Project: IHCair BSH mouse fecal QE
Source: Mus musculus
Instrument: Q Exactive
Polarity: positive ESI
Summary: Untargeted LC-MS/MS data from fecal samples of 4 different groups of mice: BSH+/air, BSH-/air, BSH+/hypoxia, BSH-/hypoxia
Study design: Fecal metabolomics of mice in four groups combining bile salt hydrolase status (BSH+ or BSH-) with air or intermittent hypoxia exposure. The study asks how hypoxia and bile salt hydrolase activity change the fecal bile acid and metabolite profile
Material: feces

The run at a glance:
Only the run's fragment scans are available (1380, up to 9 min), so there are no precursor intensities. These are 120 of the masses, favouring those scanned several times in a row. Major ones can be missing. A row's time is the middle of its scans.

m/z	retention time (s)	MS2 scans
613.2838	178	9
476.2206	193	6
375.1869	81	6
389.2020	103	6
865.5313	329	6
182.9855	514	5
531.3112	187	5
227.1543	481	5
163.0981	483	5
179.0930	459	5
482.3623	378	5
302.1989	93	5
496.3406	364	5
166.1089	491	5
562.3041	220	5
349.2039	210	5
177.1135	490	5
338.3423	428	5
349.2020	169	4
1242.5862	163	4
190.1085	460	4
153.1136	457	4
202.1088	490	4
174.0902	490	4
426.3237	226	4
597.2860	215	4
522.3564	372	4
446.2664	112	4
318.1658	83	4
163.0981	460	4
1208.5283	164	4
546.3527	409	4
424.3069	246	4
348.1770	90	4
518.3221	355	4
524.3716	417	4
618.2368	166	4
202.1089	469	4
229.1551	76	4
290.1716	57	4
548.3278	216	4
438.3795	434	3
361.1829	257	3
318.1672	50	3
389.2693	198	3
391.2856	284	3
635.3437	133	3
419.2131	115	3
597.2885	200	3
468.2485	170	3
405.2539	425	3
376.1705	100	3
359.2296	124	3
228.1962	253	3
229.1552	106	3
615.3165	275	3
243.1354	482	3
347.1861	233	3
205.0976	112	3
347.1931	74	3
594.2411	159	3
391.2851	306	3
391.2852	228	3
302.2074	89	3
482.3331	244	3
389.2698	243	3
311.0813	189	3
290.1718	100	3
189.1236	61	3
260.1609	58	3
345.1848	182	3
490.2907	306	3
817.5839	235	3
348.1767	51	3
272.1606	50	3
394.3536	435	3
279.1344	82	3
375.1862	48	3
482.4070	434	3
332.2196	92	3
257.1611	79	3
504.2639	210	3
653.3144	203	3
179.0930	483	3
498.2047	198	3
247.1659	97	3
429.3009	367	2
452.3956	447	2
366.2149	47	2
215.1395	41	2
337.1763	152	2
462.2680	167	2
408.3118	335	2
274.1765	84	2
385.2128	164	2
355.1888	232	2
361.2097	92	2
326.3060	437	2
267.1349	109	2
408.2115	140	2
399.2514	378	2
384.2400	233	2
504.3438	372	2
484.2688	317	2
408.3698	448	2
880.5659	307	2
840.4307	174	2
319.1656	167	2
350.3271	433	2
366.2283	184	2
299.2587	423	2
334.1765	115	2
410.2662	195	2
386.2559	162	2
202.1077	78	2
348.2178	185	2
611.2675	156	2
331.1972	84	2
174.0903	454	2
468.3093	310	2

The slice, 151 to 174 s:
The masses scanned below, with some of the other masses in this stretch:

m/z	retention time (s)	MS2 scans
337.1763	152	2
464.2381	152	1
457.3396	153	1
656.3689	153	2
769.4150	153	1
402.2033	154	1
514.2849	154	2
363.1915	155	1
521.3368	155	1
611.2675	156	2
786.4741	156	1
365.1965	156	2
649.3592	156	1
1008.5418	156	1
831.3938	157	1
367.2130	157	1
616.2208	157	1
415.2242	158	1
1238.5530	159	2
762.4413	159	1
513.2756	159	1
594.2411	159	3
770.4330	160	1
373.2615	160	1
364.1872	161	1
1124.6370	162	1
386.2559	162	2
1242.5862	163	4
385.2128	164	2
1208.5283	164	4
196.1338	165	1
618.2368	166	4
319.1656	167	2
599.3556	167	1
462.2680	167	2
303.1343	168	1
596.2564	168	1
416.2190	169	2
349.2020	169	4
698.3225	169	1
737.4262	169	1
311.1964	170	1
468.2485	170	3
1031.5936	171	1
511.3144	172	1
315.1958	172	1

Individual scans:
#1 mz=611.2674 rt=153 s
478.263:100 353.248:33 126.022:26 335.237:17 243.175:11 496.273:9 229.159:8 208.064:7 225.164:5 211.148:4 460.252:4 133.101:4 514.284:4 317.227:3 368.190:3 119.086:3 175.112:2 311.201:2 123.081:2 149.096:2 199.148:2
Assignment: C26H47N2O10S2+; most likely C26H43NO10S2 as [M+NH4]+. No structure assigned.

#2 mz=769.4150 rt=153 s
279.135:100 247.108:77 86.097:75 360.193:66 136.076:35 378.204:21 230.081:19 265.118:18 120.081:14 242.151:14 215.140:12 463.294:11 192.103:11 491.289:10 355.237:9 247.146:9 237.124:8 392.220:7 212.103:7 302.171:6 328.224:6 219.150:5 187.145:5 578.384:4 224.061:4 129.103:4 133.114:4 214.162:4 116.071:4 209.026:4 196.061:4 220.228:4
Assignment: Low-mass fragments fit 136.076 C8H10NO+, 120.081 C8H10N+, 86.097 C5H12N+.

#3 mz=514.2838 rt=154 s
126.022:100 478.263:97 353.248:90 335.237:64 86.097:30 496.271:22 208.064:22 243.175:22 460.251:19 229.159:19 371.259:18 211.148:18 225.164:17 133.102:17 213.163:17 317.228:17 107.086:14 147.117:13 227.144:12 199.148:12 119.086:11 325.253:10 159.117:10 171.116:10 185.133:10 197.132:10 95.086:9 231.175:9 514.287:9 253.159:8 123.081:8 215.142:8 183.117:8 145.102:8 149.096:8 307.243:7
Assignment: C26H44NO7S+; most likely C26H43NO7S as [M+H]+. No structure assigned. Estimated probability 0.90. Likely class: Steroids and steroid derivatives.
Annotated peaks:
- 86.097 C5H12N+
- 95.086 C7H11+
- 107.086 C8H11+
- 119.086 C9H11+
- 123.081 C8H11O+
- 126.022 C2H8NO3S+
- 133.102 C10H13+
- 145.102 C11H13+
- 147.117 C11H15+
- 149.096 C10H13O+
- 159.117 C12H15+
- 183.117 C14H15+
- 185.133 C14H17+
- 197.132 C15H17+
- 199.148 C15H19+
- 208.064 C7H14NO4S+
- 211.148 C16H19+
- 213.163 C16H21+
- 225.164 C17H21+
- 227.144 C16H19O+
- 229.159 C16H21O+
- 231.175 C16H23O+
- 243.175 C17H23O+
- 253.159 C18H21O+
- 307.243 C23H31+
- 317.228 C24H29+
- 325.253 C23H33O+
- 335.237 C24H31O+
- 353.248 C24H33O2+
- 371.259 C24H35O3+
- 460.251 C26H38NO4S+ loss of 3 H2O
- 478.263 C26H40NO5S+ loss of 2 H2O
- 514.287 precursor
Chance of each structure for C26H43NO7S [M+H]+:
- 7-oxo-taurodeoxycholate, CC(CCC(=O)NCCS(=O)(=O)O)C1CCC2C3C(=O)CC4CC(O)CCC4(C)C3CC(O)C12C, p=7%
- CC(CCC(=O)NCCS(=O)(=O)O)C1CCC2C3C(=O)C(O)C4CC(O)CCC4(C)C3CCC12C (in silico), p=6%
- other, p=87%

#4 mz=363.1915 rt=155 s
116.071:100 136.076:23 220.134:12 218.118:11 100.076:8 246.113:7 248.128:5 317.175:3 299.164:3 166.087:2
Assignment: Best ion formula, uncertain: C19H27N2O5+. Estimated probability 0.69. Likely class: Carboxylic acids and derivatives.
Annotated peaks:
- 100.076 C5H10NO+
- 116.071 C5H10NO2+
- 136.076 C8H10NO+
- 218.118 C13H16NO2+ loss of C6H11NO3
- 220.134 C13H18NO2+ loss of C6H9NO3
- 246.113 C14H16NO3+ loss of C5H11NO2
- 248.128 C14H18NO3+ loss of C5H9NO2

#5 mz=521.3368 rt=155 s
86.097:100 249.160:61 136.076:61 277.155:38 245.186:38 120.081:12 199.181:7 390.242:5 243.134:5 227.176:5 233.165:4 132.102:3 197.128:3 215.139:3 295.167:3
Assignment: Low-mass fragments fit 136.076 C8H10NO+, 120.081 C8H10N+, 86.097 C5H12N+. Ranked ion formulas (unconfirmed): C25H50N2O7P+, score 0.08.

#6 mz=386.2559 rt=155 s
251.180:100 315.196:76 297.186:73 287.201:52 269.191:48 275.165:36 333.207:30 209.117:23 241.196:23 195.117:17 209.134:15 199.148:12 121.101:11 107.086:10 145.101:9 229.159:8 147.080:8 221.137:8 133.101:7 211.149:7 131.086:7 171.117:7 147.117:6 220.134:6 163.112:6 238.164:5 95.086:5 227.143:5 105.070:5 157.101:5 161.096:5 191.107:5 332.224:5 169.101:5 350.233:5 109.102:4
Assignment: Ranked ion formulas (unconfirmed): C20H36NO6+, score 0.69. Top candidate: [M+H]+ of C20H35NO6. If C20H36NO6+: fragment formulas: 350.233 C20H32NO4+, 333.207 C20H29O4+, 332.224 C20H30NO3+, 315.196 C20H27O3+, 297.186 C20H25O2+, 287.201 C19H27O2+, 275.165 C17H23O3+, 269.191 C19H25O+, 251.180 C19H23+, 241.196 C18H25+, 238.164 C10H24NO5+, 211.149 C16H19+, 209.134 C16H17+, 209.117 C12H17O3+, 199.148 C15H19+, 195.117 C15H15+, 191.107 C12H15O2+, 171.117 C13H15+, 169.101 C13H13+, 163.112 C11H15O+, 161.096 C11H13O+, 157.101 C12H13+, 147.117 C11H15+, 147.080 C10H11O+, 145.101 C11H13+, 133.101 C10H13+, 131.086 C10H11+, 121.101 C9H13+, 109.102 C8H13+, 107.086 C8H11+, 105.070 C8H9+, 95.086 C7H11+. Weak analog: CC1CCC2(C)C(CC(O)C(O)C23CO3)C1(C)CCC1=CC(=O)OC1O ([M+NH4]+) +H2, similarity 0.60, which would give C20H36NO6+.

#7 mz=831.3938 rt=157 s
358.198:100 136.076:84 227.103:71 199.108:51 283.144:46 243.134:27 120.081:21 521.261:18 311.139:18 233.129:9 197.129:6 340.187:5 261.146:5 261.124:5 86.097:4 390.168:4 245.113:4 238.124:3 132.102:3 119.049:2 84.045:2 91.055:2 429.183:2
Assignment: Tentatively CC(C)CC(NC(=O)C(CCC(=O)O)NC(=O)C1CCCN1C(=O)C(Cc1ccc(O)cc1)NC(=O)C(Cc1ccccc1)NC(=O)C(N)Cc1ccc(O)cc1)C(=O)O or a related isomer (C43H54N6O11, [M+H]+). Estimated probability 0.52. Likely class: Polypeptides.
Annotated peaks:
- 86.097 C5H12N+
- 120.081 C8H10N+
- 136.076 C8H10NO+
- 197.129 C10H17N2O2+
- 199.108 C9H15N2O3+
- 227.103 C10H15N2O4+
- 233.129 C13H17N2O2+
- 243.134 C11H19N2O4+
- 261.124 C14H17N2O3+
- 283.144 C17H19N2O2+
- 311.139 C18H19N2O3+
- 340.187 C16H26N3O5+
- 358.198 C16H28N3O6+
- 521.261 C25H37N4O8+
Chance of each structure for C43H54N6O11 [M+H]+:
- CC(C)CC(NC(=O)C(CCC(=O)O)NC(=O)C1CCCN1C(=O)C(Cc1ccc(O)cc1)NC(=O)C(Cc1ccccc1)NC(=O)C(N)Cc1ccc(O)cc1)C(=O)O, p=38%
- other, p=62%

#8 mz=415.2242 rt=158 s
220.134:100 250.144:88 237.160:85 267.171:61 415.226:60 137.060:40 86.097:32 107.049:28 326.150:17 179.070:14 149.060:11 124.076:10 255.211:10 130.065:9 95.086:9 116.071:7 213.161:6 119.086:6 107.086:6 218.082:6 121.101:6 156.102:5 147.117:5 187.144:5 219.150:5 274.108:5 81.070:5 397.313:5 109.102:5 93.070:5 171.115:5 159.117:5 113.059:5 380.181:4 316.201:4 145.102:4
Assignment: Low-mass fragments fit 147.117 C11H15+, 130.065 C9H8N+, 124.076 C7H10NO+, 121.101 C9H13+, 119.086 C9H11+, 116.071 C5H10NO2+, 107.086 C8H11+, 107.049 C7H7O+, 95.086 C7H11+, 86.097 C5H12N+. Ranked ion formulas (unconfirmed): C23H31N2O5+, score 0.31.

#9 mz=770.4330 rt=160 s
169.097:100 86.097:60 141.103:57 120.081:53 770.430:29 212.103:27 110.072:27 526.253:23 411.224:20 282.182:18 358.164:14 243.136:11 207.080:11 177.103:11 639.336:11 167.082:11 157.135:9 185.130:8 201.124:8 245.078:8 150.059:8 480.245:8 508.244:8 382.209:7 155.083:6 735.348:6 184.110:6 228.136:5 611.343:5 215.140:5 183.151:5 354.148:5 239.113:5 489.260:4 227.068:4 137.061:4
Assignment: Low-mass fragments fit 169.097 C8H13N2O2+, 167.082 C8H11N2O2+, 157.135 C8H17N2O+, 141.103 C7H13N2O+, 120.081 C8H10N+, 110.072 C5H8N3+, 86.097 C5H12N+.

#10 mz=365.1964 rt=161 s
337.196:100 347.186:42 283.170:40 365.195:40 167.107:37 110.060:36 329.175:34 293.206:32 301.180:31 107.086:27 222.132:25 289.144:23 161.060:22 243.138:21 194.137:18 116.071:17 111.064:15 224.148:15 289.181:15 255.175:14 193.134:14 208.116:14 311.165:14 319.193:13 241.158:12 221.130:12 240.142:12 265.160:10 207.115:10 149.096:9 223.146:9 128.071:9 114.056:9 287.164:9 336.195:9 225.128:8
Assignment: C20H29O6+; most likely C20H28O6 as [M+H]+. No structure assigned. Estimated probability 0.80.
Annotated peaks:
- 107.086 C8H11+
- 149.096 C10H13O+
- 161.060 C10H9O2+
- 167.107 C10H15O2+ loss of C10H14O4
- 241.158 C17H21O+ loss of C3H8O5
- 243.138 C16H19O2+ loss of C4H10O4
- 255.175 C18H23O+ loss of C2H6O5
- 265.160 C19H21O+
- 283.170 C19H23O2+
- 287.164 C18H23O3+ loss of C2H6O3
- 289.144 C17H21O4+ loss of C3H8O2
- 289.181 C18H25O3+ loss of C2H4O3
- 301.180 C19H25O3+ loss of CH2O2 + H2O
- 311.165 C20H23O3+ loss of 3 H2O
- 329.175 C20H25O4+ loss of 2 H2O
- 347.186 C20H27O5+ loss of H2O
- 365.195 precursor
Chance of each structure for C20H28O6 [M+H]+:
- Amarolide, CC1CC(O)C(=O)C2(C)C1CC1OC(=O)CC3C(C)C(=O)C(O)C2C13C, p=22%
- Klaineanone, CC1=CC(=O)C(O)C2(C)C1CC1OC(=O)CC3C(C)C(O)C(O)C2C13C, p=6%
- CC1C(=O)C23CC1CC(O)C2C12COC(O)C1C(C)(C)CCC2OC3=O, p=4%
- other, p=68%

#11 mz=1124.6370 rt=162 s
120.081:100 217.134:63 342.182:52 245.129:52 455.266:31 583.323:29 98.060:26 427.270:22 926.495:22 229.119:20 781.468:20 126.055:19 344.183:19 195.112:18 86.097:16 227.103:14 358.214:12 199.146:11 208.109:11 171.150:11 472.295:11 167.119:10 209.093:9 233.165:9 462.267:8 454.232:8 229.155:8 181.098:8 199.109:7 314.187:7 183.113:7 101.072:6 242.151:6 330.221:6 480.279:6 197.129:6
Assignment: Low-mass fragments fit 171.150 C9H19N2O+, 167.119 C9H15N2O+, 126.055 C6H8NO2+, 120.081 C8H10N+, 101.072 C4H9N2O+, 98.060 C5H8NO+, 86.097 C5H12N+.

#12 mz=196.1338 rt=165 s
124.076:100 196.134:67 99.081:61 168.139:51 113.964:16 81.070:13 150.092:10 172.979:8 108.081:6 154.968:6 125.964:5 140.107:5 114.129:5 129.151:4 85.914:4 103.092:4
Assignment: Ion formula C11H18NO2+; adduct and structure open. Estimated probability 0.98.
Annotated peaks:
- 81.070 C6H9+ loss of C5H9NO2
- 99.081 C6H11O+ loss of C5H7NO
- 108.081 C7H10N+ loss of C4H8O2
- 114.129 C7H16N+ loss of C4H2O2
- 124.076 C7H10NO+ loss of C4H8O
- 140.107 C8H14NO+ loss of C3H4O
- 150.092 C9H12NO+ loss of C2H6O
- 168.139 C10H18NO+ loss of CO
- 196.134 precursor

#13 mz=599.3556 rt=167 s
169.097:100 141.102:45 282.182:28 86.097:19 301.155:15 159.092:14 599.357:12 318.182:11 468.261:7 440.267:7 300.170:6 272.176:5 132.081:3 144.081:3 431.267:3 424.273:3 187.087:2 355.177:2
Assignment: C31H47N6O6+; most likely C31H46N6O6 as [M+H]+. No structure assigned. Estimated probability 0.98. Likely class: Polypeptides.
Annotated peaks:
- 86.097 C5H12N+
- 141.102 C7H13N2O+
- 159.092 C10H11N2+
- 169.097 C8H13N2O2+
- 272.176 C16H22N3O+
- 282.182 C14H24N3O3+
- 300.170 C17H22N3O2+
- 301.155 C17H21N2O3+
- 318.182 C17H24N3O3+
- 440.267 C24H34N5O3+ loss of C7H13NO3
- 468.261 C25H34N5O4+ loss of C6H13NO2
- 599.357 precursor

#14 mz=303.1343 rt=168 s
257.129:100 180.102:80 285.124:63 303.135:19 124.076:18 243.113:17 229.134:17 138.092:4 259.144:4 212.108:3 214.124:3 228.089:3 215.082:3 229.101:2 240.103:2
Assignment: C16H19N2O4+; most likely C16H18N2O4 as [M+H]+. No structure assigned. Estimated probability 0.93.
Annotated peaks:
- 124.076 C7H10NO+ loss of C9H9NO3
- 138.092 C8H12NO+ loss of C8H7NO3
- 180.102 C10H14NO2+ loss of C6H5NO2
- 229.134 C14H17N2O+ loss of C2H2O3
- 243.113 C14H15N2O2+ loss of C2H4O2
- 257.129 C15H17N2O2+ loss of CH2O2
- 285.124 C16H17N2O3+ loss of H2O
- 303.135 precursor
Chance of each structure for C16H18N2O4 [M+H]+:
- C=CC1=C(C)C(=CC2=C(C)C(CCC(=O)O)C(=O)N2)NC1=O, p=17%
- other, p=83%

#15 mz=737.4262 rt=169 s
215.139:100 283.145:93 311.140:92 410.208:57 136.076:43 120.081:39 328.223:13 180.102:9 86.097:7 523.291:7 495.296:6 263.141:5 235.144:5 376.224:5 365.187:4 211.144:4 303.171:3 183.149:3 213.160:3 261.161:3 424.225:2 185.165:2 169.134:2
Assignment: Low-mass fragments fit 136.076 C8H10NO+, 120.081 C8H10N+, 86.097 C5H12N+.

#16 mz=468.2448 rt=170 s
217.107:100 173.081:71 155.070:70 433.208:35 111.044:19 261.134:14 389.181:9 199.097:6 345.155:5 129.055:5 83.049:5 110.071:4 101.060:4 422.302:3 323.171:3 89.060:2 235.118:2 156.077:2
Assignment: C20H38NO11+; most likely C20H34O11 as [M+NH4]+. No structure assigned. Estimated probability 0.97. Likely class: Carboxylic acids and derivatives.
Annotated peaks:
- 83.049 C5H7O+
- 101.060 C5H9O2+
- 111.044 C6H7O2+
- 129.055 C6H9O3+
- 155.070 C8H11O3+
- 173.081 C8H13O4+
- 199.097 C10H15O4+
- 217.107 C10H17O5+
- 261.134 C12H21O6+
- 389.181 C18H29O9+
- 433.208 C20H33O10+ loss of H2O + NH3
Chance of each structure for C20H34O11 [M+NH4]+:
- O=C(O)CCCCC(=O)OCCOCCOCCOCCOC(=O)CCCCC(=O)O, p=7%
- O=C(CCCCC(=O)OCCOCCOC(=O)CCCCC(=O)OCCO)OCCO (in silico), p=5%
- other, p=88%

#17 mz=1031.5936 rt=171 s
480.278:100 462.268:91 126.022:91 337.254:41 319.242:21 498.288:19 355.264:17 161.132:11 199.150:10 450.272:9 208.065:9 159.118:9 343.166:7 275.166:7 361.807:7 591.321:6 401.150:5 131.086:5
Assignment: Ion formula C52H91N2O14S2+; adduct and structure open. Estimated probability 1.00. Likely class: Steroids and steroid derivatives.
Annotated peaks:
- 126.022 C2H8NO3S+
- 131.086 C10H11+
- 159.118 C12H15+
- 161.132 C12H17+
- 208.065 C7H14NO4S+
- 275.166 C17H23O3+
- 343.166 C19H23N2O4+
- 355.264 C24H35O2+
- 462.268 C26H40NO4S+

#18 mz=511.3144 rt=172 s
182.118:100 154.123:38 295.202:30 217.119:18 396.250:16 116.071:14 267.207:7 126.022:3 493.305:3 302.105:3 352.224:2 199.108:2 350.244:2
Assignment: C25H43N4O7+; most likely C25H42N4O7 as [M+H]+. No structure assigned. Estimated probability 0.92. Likely class: Polypeptides.
Annotated peaks:
- 116.071 C5H10NO2+
- 154.123 C9H16NO+
- 182.118 C10H16NO2+
- 217.119 C9H17N2O4+
- 267.207 C15H27N2O2+
- 295.202 C16H27N2O3+
- 396.250 C20H34N3O5+ loss of C5H9NO2

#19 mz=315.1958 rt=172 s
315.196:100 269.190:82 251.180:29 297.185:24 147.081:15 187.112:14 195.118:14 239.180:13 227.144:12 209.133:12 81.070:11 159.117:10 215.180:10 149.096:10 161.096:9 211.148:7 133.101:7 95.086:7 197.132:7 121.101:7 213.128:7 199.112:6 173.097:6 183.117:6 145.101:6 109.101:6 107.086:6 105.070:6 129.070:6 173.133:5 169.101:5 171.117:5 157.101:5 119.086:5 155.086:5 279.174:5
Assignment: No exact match. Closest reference: 7-hydroxy-1,4a-dimethyl-9-oxo-7-propan-2-yl-2,3,4,4b,5,6,10,10a-octahydrophenanthrene-1-carboxylic acid, CC(C)C1(O)C=C2C(=O)CC3C(C)(C(=O)O)CCCC3(C)C2CC1 ([M+H-H2O]+ 317.2111), shifted by -2.0157 (-H2). That gives C20H27O3+. The link is tentative.
Annotated peaks:
- 81.070 C6H9+
- 95.086 C7H11+
- 105.070 C8H9+
- 107.086 C8H11+
- 109.101 C8H13+
- 119.086 C9H11+ loss of C11H16O3
- 121.101 C9H13+ loss of C11H14O3
- 133.101 C10H13+ loss of C10H14O3
- 145.101 C11H13+ loss of C9H14O3
- 147.081 C10H11O+ loss of C10H16O2
- 149.096 C10H13O+ loss of C10H14O2
- 157.101 C12H13+ loss of C8H14O3
- 159.117 C12H15+ loss of C8H12O3
- 161.096 C11H13O+ loss of C9H14O2
- 171.117 C13H15+ loss of C7H12O3
- 173.097 C12H13O+ loss of C8H14O2
- 173.133 C13H17+ loss of C7H10O3
- 187.112 C13H15O+ loss of C7H12O2
- 195.118 C15H15+ loss of C5H12O3
- 197.132 C15H17+ loss of C5H10O3
- 199.112 C14H15O+ loss of C6H12O2
- 209.133 C16H17+ loss of C4H10O3
- 211.148 C16H19+ loss of C4H8O3
- 213.128 C15H17O+ loss of C5H10O2
- 227.144 C16H19O+ loss of C4H8O2
- 251.180 C19H23+ loss of CH2O2 + H2O
- 269.190 C19H25O+ loss of CH2O2
- 297.185 C20H25O2+ loss of H2O
- 315.196 precursor

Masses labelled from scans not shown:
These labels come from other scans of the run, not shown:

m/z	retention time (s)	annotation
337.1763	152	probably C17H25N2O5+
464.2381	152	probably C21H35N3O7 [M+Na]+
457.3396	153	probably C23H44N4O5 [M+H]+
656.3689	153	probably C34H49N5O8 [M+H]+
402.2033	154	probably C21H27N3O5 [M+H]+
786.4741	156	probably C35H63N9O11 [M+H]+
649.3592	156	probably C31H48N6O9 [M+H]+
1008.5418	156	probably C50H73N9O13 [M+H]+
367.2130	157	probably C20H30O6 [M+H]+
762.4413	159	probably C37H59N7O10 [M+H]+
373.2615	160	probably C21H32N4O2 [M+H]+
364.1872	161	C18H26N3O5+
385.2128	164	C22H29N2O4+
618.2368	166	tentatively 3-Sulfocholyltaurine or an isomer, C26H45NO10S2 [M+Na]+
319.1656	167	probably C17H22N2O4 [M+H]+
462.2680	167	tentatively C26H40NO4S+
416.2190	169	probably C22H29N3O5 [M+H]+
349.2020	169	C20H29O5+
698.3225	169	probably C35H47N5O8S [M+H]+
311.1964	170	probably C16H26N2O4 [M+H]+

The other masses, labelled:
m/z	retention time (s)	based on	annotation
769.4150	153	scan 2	unknown
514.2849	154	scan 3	probably C26H43NO7S [M+H]+
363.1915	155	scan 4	tentatively C19H27N2O5+
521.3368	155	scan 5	unknown
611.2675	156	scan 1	probably C26H43NO10S2 [M+NH4]+
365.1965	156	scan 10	probably C20H28O6 [M+H]+
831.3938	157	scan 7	tentatively CC(C)CC(NC(=O)C(CCC(=O)O)NC(=O)C1CCCN1C(=O)C(Cc1ccc(O)cc1)NC(=O)C(Cc1ccccc1)NC(=O)C(N)Cc1ccc(O)cc1)C(=O)O or an isomer, C43H54N6O11 [M+H]+
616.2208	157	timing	probably [M+Na]+ of the molecule that gives 611.2675 (C26H43NO10S2)
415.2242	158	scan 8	unknown
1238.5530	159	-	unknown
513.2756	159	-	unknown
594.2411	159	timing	probably [M+H]+ of the molecule that gives 611.2675 (C26H43NO10S2)
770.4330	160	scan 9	unknown
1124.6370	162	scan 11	unknown
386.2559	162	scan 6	unknown
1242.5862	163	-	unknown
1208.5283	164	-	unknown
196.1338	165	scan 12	C11H18NO2+
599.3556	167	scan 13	probably C31H46N6O6 [M+H]+
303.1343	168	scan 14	probably C16H18N2O4 [M+H]+
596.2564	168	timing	probably [M+H]+ of the molecule that gives 618.2368 (tentatively 3-Sulfocholyltaurine or an isomer)
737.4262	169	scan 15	unknown
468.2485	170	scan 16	probably C20H34O11 [M+NH4]+
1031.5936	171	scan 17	C52H91N2O14S2+
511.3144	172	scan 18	probably C25H42N4O7 [M+H]+
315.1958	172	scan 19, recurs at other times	C20H27O3+ (perhaps background, or a peak's tail)

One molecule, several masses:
- At 156 s, 3 masses probably come from one molecule, C26H43NO10S2: 611.2675 [M+NH4]+, 594.2411 [M+H]+ and 616.2208 [M+Na]+.
- At 166 s, 2 masses probably come from one molecule, tentatively 3-Sulfocholyltaurine or an isomer (C26H45NO10S2): 618.2368 [M+Na]+ and 596.2564 [M+H]+.